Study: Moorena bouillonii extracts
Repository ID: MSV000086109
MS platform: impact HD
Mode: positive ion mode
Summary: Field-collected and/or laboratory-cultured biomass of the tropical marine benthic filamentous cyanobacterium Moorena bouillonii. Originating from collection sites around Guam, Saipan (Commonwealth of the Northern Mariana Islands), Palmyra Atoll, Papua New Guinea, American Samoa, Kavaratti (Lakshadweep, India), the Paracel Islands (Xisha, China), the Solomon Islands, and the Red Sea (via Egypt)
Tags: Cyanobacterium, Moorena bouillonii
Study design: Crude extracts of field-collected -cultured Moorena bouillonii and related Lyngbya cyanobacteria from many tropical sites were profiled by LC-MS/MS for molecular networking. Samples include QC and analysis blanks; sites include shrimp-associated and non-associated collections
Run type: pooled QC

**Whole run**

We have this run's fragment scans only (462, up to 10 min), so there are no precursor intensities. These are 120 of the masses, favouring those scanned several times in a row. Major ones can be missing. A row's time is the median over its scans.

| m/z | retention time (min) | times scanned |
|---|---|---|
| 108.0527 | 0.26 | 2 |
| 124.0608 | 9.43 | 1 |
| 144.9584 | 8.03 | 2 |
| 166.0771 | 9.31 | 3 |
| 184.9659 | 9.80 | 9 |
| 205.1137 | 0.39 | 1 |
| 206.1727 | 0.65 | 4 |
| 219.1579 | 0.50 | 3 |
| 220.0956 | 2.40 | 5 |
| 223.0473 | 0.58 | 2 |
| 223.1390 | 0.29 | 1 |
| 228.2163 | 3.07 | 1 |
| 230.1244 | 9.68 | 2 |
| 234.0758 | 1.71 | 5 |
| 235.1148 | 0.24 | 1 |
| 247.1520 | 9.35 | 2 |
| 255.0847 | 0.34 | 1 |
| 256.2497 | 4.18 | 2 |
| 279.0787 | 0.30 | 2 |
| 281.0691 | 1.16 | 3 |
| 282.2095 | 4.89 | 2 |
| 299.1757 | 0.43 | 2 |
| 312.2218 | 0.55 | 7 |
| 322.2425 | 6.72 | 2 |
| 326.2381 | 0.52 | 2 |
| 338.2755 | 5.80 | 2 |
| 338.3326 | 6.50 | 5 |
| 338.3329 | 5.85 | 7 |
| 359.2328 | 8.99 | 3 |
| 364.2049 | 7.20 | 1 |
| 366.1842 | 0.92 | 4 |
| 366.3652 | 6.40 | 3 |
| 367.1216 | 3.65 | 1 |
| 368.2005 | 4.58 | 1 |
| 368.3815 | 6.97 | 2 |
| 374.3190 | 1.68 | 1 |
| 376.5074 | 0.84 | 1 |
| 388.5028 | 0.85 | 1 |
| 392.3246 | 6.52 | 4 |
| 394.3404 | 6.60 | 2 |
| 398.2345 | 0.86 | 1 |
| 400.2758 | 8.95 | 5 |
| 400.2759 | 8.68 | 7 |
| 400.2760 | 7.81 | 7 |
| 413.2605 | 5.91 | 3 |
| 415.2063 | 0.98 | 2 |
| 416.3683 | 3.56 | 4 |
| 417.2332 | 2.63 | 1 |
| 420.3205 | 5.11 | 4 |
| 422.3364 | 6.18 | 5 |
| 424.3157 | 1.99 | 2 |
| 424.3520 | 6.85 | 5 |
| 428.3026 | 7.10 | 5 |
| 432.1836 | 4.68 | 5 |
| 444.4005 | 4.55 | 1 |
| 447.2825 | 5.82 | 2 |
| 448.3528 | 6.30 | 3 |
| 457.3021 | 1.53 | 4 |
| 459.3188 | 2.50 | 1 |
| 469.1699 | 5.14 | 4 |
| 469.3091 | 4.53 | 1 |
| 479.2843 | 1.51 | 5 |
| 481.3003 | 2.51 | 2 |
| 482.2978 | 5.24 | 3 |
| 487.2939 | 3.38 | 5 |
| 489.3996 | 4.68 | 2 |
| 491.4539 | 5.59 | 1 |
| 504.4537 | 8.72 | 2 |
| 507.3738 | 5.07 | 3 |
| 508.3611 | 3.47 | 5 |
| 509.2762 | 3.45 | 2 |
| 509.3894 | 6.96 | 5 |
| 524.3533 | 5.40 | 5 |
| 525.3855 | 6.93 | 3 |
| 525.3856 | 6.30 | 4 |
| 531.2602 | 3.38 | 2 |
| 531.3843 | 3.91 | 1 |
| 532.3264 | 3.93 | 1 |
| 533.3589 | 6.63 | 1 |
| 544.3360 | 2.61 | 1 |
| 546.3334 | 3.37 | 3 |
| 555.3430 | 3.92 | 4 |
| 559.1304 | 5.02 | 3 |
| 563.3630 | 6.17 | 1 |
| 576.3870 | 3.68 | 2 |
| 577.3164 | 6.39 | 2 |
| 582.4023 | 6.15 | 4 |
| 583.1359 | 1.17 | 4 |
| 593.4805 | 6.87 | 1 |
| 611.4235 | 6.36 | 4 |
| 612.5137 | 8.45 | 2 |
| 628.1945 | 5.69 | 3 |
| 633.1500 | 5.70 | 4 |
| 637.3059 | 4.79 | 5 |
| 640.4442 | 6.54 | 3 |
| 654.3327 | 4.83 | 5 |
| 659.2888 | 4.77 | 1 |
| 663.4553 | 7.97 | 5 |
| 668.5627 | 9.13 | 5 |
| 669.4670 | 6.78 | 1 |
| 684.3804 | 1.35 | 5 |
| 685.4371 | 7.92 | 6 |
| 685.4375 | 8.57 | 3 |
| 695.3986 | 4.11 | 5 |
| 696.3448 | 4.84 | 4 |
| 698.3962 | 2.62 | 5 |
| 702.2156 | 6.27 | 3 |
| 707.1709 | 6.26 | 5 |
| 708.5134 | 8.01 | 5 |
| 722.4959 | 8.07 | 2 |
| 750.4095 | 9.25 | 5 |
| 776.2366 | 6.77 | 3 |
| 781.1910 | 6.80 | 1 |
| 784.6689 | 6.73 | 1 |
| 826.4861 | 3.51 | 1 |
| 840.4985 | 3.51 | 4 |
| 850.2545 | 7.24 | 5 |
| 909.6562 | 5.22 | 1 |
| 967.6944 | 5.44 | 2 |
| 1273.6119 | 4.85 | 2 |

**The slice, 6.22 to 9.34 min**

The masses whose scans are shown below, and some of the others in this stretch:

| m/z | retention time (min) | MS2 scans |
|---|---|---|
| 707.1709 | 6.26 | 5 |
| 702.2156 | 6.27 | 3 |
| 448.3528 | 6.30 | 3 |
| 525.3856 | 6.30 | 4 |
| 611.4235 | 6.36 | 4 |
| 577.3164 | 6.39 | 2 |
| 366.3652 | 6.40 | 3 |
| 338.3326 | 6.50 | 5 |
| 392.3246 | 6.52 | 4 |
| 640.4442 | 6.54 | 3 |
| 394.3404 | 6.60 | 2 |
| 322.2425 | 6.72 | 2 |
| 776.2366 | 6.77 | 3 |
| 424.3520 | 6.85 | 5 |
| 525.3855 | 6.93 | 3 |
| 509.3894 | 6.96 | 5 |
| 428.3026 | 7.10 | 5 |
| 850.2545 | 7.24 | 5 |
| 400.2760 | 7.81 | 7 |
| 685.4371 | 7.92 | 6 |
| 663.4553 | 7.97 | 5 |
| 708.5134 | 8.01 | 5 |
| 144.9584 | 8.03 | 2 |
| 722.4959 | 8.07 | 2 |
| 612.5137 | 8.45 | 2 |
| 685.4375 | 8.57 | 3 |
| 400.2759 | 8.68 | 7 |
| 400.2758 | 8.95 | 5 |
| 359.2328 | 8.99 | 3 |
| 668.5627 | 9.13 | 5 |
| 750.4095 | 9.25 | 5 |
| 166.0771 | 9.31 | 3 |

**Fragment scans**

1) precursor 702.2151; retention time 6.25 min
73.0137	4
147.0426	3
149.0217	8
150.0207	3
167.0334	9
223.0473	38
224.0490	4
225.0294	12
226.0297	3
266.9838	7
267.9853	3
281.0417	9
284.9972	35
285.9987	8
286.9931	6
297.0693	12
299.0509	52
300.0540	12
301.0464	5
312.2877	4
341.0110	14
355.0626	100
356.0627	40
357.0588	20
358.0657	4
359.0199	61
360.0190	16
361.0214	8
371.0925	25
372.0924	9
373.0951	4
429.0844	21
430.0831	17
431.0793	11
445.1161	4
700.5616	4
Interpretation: Candidate ion formulas, none certain: C32H36N3O15+, score 0.25.

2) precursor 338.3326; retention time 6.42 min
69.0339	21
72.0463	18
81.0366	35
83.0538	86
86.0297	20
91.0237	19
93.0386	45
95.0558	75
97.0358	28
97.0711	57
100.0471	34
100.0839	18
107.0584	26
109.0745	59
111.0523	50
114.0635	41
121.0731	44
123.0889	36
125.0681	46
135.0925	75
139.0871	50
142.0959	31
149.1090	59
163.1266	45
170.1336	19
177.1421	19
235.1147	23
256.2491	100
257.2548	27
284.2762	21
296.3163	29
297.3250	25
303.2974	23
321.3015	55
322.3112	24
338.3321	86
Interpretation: By mass alone: 69.0339 C4H5O+.

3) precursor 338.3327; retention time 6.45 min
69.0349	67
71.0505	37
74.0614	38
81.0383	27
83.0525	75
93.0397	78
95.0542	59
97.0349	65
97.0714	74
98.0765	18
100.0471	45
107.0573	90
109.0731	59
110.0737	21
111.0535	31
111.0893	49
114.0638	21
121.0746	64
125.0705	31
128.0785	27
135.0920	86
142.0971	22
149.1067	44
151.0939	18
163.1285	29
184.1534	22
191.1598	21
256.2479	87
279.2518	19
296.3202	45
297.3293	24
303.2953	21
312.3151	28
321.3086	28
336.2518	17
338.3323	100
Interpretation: Precursor loses H2O + NH3 to 303.2953. By mass alone: 135.0920 C8H11N2+.

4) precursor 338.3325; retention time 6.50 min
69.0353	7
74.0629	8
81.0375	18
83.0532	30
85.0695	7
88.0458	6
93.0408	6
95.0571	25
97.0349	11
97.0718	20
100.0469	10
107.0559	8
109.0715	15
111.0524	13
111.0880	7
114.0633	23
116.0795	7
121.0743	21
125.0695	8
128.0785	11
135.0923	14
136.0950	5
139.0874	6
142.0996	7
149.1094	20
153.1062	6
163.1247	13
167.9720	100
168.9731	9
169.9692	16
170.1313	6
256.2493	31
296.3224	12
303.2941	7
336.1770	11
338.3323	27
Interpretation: Precursor loses C2H2O to 296.3224. By mass alone: 135.0923 C8H11N2+.

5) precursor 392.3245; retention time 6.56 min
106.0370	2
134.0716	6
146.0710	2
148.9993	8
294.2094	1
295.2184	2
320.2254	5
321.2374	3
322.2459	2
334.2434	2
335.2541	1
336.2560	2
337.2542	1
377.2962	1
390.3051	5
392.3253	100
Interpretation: By mass alone: 146.0710 C8H8N3+, 134.0716 C7H8N3+.

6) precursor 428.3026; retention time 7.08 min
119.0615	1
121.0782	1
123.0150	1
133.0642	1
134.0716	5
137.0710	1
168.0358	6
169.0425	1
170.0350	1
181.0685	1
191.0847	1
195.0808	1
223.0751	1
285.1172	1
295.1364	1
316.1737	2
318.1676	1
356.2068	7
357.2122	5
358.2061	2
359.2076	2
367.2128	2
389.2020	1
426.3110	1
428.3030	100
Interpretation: By mass alone: 137.0710 C7H9N2O+, 134.0716 C7H8N3+.

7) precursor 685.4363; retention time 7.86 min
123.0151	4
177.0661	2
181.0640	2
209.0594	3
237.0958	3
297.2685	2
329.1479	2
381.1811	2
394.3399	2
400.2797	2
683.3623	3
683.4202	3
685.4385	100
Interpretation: Ion formula C42H63NaO4P+; adduct and structure open. This ion alone may not settle the call.

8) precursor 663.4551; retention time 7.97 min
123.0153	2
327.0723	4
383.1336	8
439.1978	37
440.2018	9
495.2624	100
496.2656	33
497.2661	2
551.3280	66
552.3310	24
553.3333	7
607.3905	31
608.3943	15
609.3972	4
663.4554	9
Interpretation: Ion formula C42H64O4P+; adduct and structure open. This scan alone may not settle the call.

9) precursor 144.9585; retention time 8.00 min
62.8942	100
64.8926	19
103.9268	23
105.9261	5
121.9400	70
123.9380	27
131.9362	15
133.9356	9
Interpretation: Likely inorganic or metal-containing ion.

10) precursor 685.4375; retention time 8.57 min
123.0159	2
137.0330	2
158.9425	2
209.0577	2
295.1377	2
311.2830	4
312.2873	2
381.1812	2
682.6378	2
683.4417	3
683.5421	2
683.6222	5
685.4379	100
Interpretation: Ion formula C42H63NaO4P+; adduct and structure open. This ion alone may not settle the call.

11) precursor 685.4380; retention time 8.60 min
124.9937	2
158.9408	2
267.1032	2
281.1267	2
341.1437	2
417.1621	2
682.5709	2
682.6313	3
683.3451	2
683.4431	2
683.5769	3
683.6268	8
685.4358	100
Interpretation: Ion formula C42H63NaO4P+; adduct and structure open. This ion alone may not settle the call.

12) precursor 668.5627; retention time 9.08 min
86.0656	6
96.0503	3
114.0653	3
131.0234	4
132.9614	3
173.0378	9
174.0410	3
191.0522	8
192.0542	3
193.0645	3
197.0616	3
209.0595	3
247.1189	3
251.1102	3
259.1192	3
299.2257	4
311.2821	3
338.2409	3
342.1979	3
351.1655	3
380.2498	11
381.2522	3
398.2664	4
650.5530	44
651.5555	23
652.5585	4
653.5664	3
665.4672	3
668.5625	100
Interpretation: Ion formula probably C43H74NO4+. This scan alone may not settle the call.
Fragment ions:
- 193.0645 = C14H9O+
- 209.0595 = C14H9O2+
- 650.5530 = C43H72NO3+
- 668.5625 = precursor

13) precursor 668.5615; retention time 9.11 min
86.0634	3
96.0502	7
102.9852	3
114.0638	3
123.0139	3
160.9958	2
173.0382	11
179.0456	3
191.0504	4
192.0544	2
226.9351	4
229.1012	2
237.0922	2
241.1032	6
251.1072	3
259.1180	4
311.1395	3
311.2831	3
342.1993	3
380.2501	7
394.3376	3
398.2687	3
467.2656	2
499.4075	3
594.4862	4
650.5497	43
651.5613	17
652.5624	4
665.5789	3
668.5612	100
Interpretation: Ion formula probably C43H74NO4+. This scan alone may not settle the call.
Fragment ions:
- 229.1012 = C18H13+
- 251.1072 = C17H15O2+
- 398.2687 = C25H36NO3+
- 594.4862 = C39H64NO3+
- 650.5497 = C43H72NO3+
- 668.5612 = precursor

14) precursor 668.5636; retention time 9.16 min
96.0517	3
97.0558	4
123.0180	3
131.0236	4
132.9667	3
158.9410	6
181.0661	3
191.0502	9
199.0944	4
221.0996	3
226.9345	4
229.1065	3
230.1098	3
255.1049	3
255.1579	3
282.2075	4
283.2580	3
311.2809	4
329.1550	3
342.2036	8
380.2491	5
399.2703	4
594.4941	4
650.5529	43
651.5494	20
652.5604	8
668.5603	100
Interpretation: Ion formula probably C43H74NO4+. This scan alone may not settle the call.

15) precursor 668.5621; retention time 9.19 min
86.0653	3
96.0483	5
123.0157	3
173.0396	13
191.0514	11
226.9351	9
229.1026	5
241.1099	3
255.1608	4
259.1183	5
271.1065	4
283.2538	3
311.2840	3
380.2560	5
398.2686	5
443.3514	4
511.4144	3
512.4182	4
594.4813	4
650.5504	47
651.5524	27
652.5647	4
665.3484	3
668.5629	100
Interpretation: Ion formula probably C43H74NO4+. This scan alone may not settle the call.

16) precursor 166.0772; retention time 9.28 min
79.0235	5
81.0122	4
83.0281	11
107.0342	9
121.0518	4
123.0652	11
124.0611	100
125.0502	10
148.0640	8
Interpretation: Unassigned.

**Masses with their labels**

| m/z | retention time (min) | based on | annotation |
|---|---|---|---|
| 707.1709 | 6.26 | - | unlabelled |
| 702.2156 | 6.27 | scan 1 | unlabelled |
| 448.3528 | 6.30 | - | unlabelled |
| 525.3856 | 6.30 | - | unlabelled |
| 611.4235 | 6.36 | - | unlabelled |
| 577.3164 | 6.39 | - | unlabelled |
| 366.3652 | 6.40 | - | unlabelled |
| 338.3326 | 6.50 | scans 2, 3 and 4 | unlabelled |
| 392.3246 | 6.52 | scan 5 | unlabelled |
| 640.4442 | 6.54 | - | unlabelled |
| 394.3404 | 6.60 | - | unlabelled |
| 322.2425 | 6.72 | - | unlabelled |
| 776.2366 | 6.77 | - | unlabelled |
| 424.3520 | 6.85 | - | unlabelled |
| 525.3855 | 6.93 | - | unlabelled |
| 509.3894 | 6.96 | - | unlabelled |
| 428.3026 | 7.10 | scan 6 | unlabelled |
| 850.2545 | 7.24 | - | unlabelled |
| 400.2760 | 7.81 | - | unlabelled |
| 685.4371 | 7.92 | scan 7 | probably C42H63NaO4P+ |
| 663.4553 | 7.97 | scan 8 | probably C42H64O4P+ |
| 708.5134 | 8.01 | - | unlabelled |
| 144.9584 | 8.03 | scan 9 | probably an inorganic or metal-containing ion |
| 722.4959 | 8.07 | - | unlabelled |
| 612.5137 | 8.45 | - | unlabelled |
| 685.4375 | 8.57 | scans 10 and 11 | probably C42H63NaO4P+ |
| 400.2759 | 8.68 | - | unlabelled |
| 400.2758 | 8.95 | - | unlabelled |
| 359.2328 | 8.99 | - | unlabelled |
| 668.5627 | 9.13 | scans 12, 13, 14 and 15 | tentatively C43H74NO4+ |
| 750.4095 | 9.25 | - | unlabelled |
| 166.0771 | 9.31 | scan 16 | unlabelled |